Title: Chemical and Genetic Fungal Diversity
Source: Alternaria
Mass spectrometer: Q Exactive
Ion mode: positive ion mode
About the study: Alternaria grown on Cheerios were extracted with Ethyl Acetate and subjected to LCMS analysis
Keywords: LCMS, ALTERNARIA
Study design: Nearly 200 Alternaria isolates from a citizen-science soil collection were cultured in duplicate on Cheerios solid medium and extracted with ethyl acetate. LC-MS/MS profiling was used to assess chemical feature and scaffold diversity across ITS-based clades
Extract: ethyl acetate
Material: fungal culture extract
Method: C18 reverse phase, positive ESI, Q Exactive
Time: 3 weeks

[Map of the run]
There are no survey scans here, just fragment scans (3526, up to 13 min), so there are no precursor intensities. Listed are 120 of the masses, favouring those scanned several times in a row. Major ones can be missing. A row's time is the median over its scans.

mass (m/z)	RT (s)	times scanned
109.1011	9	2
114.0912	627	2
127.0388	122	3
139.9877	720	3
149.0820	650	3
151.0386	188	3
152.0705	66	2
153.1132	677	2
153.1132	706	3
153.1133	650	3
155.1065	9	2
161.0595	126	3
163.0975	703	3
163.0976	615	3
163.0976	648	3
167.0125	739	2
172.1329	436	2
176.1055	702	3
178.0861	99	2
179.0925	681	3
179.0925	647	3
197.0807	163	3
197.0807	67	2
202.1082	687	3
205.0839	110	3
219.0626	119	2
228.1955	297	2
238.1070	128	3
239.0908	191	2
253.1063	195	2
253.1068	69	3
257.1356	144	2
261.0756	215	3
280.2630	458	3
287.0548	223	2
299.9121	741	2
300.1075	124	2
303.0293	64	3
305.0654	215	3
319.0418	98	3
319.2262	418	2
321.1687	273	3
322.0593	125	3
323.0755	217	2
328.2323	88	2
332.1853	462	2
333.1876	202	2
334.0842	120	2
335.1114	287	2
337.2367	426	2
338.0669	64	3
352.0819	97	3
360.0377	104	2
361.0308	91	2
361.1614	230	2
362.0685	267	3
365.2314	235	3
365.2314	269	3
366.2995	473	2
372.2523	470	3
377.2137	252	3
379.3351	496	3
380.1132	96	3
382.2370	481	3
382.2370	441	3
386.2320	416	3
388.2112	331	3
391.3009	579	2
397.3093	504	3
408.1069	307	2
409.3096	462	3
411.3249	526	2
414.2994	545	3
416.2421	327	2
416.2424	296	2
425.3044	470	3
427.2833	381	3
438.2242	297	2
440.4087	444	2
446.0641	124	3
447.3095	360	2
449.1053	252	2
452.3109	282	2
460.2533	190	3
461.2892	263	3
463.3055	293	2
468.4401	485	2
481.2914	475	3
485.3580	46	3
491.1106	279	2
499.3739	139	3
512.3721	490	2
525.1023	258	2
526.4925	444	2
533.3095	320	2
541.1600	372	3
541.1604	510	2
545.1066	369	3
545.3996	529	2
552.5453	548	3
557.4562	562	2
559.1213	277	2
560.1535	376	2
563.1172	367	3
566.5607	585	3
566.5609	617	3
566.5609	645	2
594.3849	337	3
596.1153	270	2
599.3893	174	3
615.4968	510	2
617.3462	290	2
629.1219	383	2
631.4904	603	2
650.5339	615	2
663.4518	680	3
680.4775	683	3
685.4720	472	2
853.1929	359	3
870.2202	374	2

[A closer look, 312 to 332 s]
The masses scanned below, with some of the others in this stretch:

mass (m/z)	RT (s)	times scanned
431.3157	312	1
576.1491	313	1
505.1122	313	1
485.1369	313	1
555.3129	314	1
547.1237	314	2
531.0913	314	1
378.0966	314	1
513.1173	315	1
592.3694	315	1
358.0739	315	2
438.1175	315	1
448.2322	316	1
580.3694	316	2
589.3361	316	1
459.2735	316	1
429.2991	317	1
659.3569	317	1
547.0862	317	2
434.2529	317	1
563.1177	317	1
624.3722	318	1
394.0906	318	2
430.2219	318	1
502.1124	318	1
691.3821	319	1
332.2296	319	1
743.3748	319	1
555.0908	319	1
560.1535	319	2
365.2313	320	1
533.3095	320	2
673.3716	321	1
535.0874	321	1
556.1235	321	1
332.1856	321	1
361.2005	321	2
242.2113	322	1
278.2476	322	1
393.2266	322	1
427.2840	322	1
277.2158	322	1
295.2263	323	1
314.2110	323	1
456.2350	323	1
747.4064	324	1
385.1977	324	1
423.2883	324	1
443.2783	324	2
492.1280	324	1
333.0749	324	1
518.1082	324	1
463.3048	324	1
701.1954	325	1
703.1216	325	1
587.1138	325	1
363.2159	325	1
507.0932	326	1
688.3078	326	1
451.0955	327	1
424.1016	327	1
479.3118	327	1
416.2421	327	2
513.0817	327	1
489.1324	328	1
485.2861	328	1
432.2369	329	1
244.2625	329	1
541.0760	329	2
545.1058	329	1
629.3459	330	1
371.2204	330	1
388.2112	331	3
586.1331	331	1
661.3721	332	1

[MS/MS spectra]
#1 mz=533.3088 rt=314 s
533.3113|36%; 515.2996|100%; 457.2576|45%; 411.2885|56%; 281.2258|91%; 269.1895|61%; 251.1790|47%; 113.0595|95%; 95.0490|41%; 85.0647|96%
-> Peaks explained: 515.2996 C30H43O7+, 85.0647 C5H9O+. Composition C30H45O8+; not identified further. Estimated probability 0.98.

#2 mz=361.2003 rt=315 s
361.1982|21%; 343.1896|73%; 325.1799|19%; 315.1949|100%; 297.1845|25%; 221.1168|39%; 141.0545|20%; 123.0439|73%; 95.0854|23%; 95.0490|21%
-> Assigned ions: 343.1896 C21H27O4+, 315.1949 C20H27O3+, 123.0439 C7H7O2+. Composition C21H29O5+; not identified further. Estimated probability 1.00. Likely class: Prenol lipids.

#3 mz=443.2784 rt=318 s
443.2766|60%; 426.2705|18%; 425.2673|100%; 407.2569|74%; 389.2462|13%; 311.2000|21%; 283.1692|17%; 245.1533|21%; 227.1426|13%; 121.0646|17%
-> Peaks explained: 425.2673 C27H37O4+, 407.2569 C27H35O3+. Composition C27H39O5+; not identified further. Estimated probability 1.00.

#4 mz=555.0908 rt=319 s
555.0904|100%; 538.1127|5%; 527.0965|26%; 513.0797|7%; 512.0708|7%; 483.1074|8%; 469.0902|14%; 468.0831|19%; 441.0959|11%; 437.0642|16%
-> Neutral losses: CO to 527.0965, C2H2O to 513.0797, C3H2O3 to 469.0902. Tentative formulas, best first: C30H19O11+, score 0.65. Top candidate: [M+H]+ of C30H18O11. Assuming C30H19O11+: fragment formulas: 527.0965 C29H19O10+, 469.0902 C27H17O8+. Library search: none.

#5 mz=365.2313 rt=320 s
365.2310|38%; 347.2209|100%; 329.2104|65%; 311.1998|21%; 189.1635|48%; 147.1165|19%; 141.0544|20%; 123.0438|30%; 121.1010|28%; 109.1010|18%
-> Fragments: 347.2209 C21H31O4+, 329.2104 C21H29O3+, 189.1635 C14H21+, 123.0438 C7H7O2+. C21H33O5+; most likely C21H32O5 as [M+H]+. No structure assigned. Estimated probability 0.94.

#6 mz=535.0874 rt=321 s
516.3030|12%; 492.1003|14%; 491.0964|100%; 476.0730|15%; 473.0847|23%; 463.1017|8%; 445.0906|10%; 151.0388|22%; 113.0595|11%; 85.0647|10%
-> Fragments with one fitting formula: 113.0595 C6H9O2+, 85.0647 C5H9O+. Tentative formulas, best first: C27H19O12+, score 0.27. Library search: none.

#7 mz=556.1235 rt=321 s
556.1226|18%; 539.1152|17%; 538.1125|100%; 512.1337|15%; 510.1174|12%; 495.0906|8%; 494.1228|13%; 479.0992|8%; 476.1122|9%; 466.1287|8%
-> Fragments: 538.1125 C30H20NO9+, 512.1337 C29H22NO8+, 510.1174 C29H20NO8+, 494.1228 C29H20NO7+. C30H22NO10+; most likely C30H21NO10 as [M+H]+. No structure assigned. Estimated probability 0.95.

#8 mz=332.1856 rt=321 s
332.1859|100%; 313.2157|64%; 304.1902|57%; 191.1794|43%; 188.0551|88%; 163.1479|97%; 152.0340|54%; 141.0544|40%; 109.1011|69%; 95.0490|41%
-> Peaks explained: 304.1902 C18H26NO3+, 163.1479 C12H19+, 109.1011 C8H13+. Composition C19H26NO4+; not identified further. Estimated probability 1.00.

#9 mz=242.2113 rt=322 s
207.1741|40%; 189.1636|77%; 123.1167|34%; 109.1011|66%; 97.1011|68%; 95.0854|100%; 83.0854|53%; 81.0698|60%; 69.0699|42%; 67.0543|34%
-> Fragments: 189.1636 C14H21+, 95.0854 C7H11+. Composition C14H28NO2+; not identified further. Estimated probability 1.00.

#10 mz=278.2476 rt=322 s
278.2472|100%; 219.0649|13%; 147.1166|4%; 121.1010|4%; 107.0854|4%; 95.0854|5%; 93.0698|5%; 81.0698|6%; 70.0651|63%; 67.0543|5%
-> C18H32NO+; most likely C18H31NO as [M+H]+. No structure assigned. A better scan would help confirm this. Estimated probability 0.77.

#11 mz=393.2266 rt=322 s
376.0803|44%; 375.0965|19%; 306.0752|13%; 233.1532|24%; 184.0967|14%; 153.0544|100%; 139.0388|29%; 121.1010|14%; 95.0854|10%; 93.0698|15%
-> C22H33O6+; most likely C22H32O6 as [M+H]+. No structure assigned. Estimated probability 0.95.

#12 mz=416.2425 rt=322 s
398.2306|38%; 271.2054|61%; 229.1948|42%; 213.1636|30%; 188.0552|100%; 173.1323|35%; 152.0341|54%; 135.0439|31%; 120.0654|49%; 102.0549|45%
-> Peaks explained: 271.2054 C19H27O+, 229.1948 C17H25+, 188.0552 C7H10NO5+, 152.0341 C7H6NO3+, 120.0654 C4H10NO3+, 102.0549 C4H8NO2+. C24H34NO5+; most likely C24H33NO5 as [M+H]+. No structure assigned. Estimated probability 0.82.

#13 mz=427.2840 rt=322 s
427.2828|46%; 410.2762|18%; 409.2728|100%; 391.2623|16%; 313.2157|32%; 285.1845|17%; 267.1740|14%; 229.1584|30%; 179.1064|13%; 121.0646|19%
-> Peaks explained: 409.2728 C27H37O3+, 313.2157 C21H29O2+, 229.1584 C16H21O+. Composition C27H39O4+; not identified further. Estimated probability 1.00.

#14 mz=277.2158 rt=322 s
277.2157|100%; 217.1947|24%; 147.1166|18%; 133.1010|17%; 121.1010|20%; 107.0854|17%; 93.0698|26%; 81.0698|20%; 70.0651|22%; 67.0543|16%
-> Neutral losses: C2H4O2 to 217.1947. Fragments with one fitting formula: 147.1166 C11H15+, 121.1010 C9H13+, 93.0698 C7H9+, 81.0698 C6H9+, 70.0651 C4H8N+. Possible markers: 70.0651 (proline immonium). Formula: undetermined. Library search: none.

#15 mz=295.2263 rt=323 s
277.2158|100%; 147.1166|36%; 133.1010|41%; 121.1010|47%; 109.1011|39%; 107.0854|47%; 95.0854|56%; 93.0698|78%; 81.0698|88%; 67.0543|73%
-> Fragment formulas: 277.2158 C18H29O2+, 81.0698 C6H9+. Composition C18H31O3+; not identified further. Estimated probability 1.00.

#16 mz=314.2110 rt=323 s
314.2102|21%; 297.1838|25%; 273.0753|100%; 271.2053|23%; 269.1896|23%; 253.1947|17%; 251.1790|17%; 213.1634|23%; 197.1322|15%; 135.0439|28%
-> Neutral losses: NH3 to 297.1838, HNCO to 271.2053, CH3NO to 269.1896. Fragments: 297.1838 C20H25O2+, 213.1634 C16H21+, 135.0439 C8H7O2+. Best ion formula, uncertain: C20H28NO2+. Estimated probability 0.61.

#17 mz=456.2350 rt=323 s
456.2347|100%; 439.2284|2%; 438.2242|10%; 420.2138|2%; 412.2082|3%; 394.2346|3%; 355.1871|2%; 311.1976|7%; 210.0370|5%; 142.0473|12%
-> Peaks explained: 438.2242 C24H33NNaO5+, 412.2082 C22H31NNaO5+, 394.2346 C23H33NNaO3+, 311.1976 C19H28NaO2+, 210.0370 C7H9NNaO5+, 142.0473 C4H9NNaO3+. C24H35NNaO6+; most likely C24H35NO6 as [M+Na]+. No structure assigned. Estimated probability 0.97.

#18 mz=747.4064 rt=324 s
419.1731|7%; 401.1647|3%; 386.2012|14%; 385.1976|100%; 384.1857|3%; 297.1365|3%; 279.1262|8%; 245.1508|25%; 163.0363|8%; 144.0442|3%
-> Assigned ions: 385.1976 C21H30NaO5+, 245.1508 C14H22NaO2+. Composition C42H60NaO10+; not identified further. Estimated probability 0.97. Likely class: Naphthopyrans.

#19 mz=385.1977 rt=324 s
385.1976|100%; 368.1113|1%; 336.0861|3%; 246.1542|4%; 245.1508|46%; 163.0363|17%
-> Fragment formulas: 245.1508 C14H22NaO2+, 163.0363 C7H8NaO3+. C21H30NaO5+; most likely C21H30O5 as [M+Na]+. No structure assigned. Estimated probability 0.72.
Ranked candidates for C21H30O5 [M+Na]+: Talarolutin A, CC1CC(=O)C2=C(O1)OC1(C)CCC3C(C)(C)C(O)CC(=O)C3(C)C1C2 0.06 | CC1CC(=O)C2=C(O1)OC1(C)CCC3(O)C(C)(C)CCC(=O)C3(C)C1C2 0.04 | something else 0.90

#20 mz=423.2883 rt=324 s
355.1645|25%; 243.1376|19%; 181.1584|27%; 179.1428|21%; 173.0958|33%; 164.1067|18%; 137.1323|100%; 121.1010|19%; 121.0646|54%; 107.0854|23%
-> Best ion formula, uncertain: C28H39O3+. A better scan would help confirm this. Estimated probability 0.85.

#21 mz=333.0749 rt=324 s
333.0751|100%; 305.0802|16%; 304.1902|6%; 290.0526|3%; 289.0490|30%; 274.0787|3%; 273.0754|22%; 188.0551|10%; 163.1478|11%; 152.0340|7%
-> Neutral losses: CO to 305.0802. C20H13O5+; most likely C20H12O5 as [M+H]+. No structure assigned.

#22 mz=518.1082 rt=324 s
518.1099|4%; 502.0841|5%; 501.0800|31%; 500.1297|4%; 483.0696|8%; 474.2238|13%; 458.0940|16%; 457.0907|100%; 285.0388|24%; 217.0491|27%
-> Assigned product ions: 501.0800 C27H17O10+, 457.0907 C26H17O8+, 217.0491 C12H9O4+. Best ion formula, uncertain: C27H20NO10+. Estimated probability 0.51.

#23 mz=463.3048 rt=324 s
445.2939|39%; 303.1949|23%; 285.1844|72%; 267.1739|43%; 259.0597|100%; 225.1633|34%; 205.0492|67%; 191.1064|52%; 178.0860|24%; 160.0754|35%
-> Neutral losses: H2O to 445.2939. Assigned product ions: 285.1844 C19H25O2+, 205.0492 C11H9O4+, 191.1064 C12H15O2+. C27H43O6+; most likely C27H42O6 as [M+H]+. No structure assigned. Estimated probability 0.88.

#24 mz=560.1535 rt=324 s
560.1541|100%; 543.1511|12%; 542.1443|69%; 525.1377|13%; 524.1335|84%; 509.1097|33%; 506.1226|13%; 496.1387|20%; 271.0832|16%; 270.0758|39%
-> Assigned product ions: 542.1443 C30H24NO9+, 524.1335 C30H22NO8+, 496.1387 C29H22NO7+, 270.0758 C15H12NO4+. Composition C30H26NO10+; not identified further. Estimated probability 0.98. Likely class: Benzoxazines.

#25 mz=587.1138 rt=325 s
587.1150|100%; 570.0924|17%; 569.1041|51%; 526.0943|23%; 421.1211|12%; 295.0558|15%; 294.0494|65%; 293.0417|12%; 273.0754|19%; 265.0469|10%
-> Neutral losses: H2O to 569.1041. Best ion formula, uncertain: C29H24NaO12+. This ion alone may not settle the call. Estimated probability 0.61.

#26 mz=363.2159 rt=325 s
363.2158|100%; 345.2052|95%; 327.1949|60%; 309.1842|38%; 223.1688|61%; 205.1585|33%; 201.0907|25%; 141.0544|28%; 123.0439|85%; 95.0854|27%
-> Comes out with scan 19, and together they fit one molecule, C21H30O5, as [M+Na]+ there and [M+H]+ here. That would make the ion C21H31O5+.
Ranked candidates for C21H30O5 [M+H]+: Tricycloalternarene K, CC(CCCC(C)C1=CCC2(C)OC3=C(CC12)C(=O)CCC3O)C(=O)O 0.08 | CC(CCCC(C)C1=CCC2(C)OC3=C(CC12)C(=O)C(O)CC3)C(=O)O 0.04 | CC(C=O)=CCCC(C)C1=CCC(C)(O)C1CC1=C(O)CCC(O)C1=O 0.03 | something else 0.85

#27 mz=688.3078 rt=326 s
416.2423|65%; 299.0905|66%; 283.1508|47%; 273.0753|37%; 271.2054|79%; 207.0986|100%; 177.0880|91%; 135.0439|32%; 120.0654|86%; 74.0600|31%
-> Fragments with one fitting formula: 120.0654 C4H10NO3+, 74.0600 C3H8NO+. Tentative formulas, best first: C37H47NNaO10+, score 0.23. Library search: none.

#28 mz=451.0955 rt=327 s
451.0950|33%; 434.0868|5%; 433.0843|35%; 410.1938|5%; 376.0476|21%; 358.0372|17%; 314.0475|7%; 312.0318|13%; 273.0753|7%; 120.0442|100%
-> Fragments: 433.0843 C23H17N2O5S+, 120.0442 C7H6NO+. C23H19N2O6S+; most likely C23H18N2O6S as [M+H]+. No structure assigned. Estimated probability 0.95.

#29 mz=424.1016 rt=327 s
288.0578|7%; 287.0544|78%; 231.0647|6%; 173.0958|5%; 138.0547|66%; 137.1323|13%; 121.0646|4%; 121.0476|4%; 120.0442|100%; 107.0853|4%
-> Fragments with one fitting formula: 138.0547 C7H8NO2+, 137.1323 C10H17+. Tentative formulas, best first: C14H22N3O10S+, score 0.77. Top candidate: [M+H]+ of C14H21N3O10S. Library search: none.

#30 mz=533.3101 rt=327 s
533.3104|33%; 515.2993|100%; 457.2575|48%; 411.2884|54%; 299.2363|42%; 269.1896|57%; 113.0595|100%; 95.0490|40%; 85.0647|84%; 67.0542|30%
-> Peaks explained: 515.2993 C30H43O7+, 113.0595 C6H9O2+. Composition C30H45O8+; not identified further. Estimated probability 0.99.

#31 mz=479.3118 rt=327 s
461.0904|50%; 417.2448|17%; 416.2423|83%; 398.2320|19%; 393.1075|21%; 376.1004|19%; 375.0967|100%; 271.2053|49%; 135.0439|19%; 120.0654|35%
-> Fragments with one fitting formula: 120.0654 C4H10NO3+. Formula: undetermined. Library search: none.

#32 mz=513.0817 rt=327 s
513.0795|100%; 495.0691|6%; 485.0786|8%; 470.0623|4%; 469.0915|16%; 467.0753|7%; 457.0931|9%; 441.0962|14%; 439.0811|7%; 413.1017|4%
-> Neutral losses: CO2 to 469.0915, C2H2O3 to 439.0811. Formula: undetermined. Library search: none.

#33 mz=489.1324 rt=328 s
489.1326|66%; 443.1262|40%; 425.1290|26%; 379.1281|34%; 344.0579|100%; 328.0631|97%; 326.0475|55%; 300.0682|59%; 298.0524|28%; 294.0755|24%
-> Neutral losses: CH2O2 to 443.1262. Formula: undetermined. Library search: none.

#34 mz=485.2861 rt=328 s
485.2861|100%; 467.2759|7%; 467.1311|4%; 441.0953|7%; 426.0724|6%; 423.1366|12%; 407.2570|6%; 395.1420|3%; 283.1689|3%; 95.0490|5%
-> Comes out with scan 23, and together they fit one molecule, C27H42O6, as [M+H]+ there and [M+Na]+ here. The ion is then C27H42NaO6+.

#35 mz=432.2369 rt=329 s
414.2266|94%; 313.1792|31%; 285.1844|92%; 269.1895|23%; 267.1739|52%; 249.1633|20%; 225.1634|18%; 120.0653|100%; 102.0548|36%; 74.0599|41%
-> C24H34NO6+; most likely C24H33NO6 as [M+H]+. No structure assigned. Estimated probability 0.70.

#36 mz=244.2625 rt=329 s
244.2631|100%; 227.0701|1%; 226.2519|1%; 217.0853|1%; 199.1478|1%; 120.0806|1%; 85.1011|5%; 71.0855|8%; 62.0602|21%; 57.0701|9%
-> Assigned product ions: 62.0602 C2H8NO+, 57.0701 C4H9+. C15H34NO+; most likely C15H33NO as [M+H]+. No structure assigned. Estimated probability 0.99.
Ranked candidates for C15H33NO [M+H]+: 2-(tridecan-2-ylamino)ethanol, CCCCCCCCCCCC(C)NCCO 0.16 | something else 0.84

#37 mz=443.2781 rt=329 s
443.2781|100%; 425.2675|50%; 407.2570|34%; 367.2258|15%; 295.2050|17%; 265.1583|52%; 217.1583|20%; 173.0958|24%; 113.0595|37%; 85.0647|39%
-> Composition C27H39O5+; not identified further. Estimated probability 1.00.

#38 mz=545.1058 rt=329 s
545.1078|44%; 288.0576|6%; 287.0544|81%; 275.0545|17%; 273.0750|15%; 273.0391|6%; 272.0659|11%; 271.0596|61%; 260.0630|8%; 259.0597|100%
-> Tentative formulas, best first: C21H25N2O13S+, score 0.16. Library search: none.

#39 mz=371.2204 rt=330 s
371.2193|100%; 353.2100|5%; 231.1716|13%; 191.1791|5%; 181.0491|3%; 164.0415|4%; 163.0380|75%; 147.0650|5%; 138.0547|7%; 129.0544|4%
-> Best ion formula, uncertain: C23H31O4+. Estimated probability 0.89. Likely class: Steroids and steroid derivatives. A better scan would help confirm this.

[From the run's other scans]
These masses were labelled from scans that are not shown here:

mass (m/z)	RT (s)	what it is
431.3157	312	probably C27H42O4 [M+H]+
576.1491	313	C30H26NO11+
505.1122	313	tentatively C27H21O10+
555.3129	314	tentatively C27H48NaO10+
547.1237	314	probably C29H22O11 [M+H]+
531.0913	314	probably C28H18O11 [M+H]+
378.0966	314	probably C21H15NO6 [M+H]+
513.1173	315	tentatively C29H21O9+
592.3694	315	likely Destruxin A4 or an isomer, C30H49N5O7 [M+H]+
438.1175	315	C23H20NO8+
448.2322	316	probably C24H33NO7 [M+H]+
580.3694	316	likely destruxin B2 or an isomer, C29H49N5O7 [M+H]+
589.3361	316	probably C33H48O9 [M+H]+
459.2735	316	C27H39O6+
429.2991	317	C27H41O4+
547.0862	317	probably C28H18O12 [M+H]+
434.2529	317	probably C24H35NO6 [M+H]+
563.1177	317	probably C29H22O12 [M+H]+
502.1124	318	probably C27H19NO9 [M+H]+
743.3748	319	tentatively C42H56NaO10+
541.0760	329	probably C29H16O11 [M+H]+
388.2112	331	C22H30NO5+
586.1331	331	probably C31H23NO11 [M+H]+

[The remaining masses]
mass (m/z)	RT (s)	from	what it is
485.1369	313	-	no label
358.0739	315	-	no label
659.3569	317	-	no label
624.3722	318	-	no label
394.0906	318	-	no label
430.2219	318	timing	probably [M+H-H2O]+ of the molecule that gives 448.2322 (C24H33NO7)
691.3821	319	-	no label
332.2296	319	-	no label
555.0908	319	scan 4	no label
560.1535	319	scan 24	C30H26NO10+
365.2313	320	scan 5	probably C21H32O5 [M+H]+
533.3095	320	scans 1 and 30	C30H45O8+
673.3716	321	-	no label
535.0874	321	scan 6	no label
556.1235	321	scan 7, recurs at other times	probably C30H21NO10 [M+H]+ (perhaps background, or a peak's tail)
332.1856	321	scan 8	C19H26NO4+
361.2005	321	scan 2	C21H29O5+
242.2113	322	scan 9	C14H28NO2+
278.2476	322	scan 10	probably C18H31NO [M+H]+
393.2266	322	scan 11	probably C22H32O6 [M+H]+
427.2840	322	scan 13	C27H39O4+
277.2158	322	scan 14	no label
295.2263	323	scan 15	C18H31O3+
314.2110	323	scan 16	tentatively C20H28NO2+
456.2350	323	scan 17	probably C24H35NO6 [M+Na]+
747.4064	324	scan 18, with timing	probably [2M+Na]+ of the molecule that gives 363.2159 (C21H30O5)
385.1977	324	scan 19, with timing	probably [M+Na]+ of the molecule that gives 363.2159 (C21H30O5)
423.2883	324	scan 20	tentatively C28H39O3+
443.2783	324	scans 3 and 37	C27H39O5+
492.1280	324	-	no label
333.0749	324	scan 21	probably C20H12O5 [M+H]+
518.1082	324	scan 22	tentatively C27H20NO10+
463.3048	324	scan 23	probably C27H42O6 [M+H]+
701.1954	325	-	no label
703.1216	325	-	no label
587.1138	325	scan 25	tentatively C29H24NaO12+
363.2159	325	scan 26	probably C21H30O5 [M+H]+
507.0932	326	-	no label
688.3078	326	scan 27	no label
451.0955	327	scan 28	probably C23H18N2O6S [M+H]+
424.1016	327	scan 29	no label
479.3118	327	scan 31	no label
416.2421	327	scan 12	probably C24H33NO5 [M+H]+
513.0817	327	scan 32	no label
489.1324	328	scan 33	no label
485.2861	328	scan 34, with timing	probably [M+Na]+ of the molecule that gives 463.3048 (C27H42O6)
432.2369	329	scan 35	probably C24H33NO6 [M+H]+
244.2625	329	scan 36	probably C15H33NO [M+H]+
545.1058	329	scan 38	no label
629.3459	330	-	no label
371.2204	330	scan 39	tentatively C23H31O4+
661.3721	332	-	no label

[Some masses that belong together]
- At 316 s, 2 masses probably come from one molecule, C24H33NO7: 448.2322 [M+H]+ and 430.2219 [M+H-H2O]+.
- At 324 s, 2 masses probably come from one molecule, C27H42O6: 463.3048 [M+H]+ and 485.2861 [M+Na]+.
- At 325 s, 3 masses probably come from one molecule, C21H30O5: 363.2159 [M+H]+, 385.1977 [M+Na]+ and 747.4064 [2M+Na]+.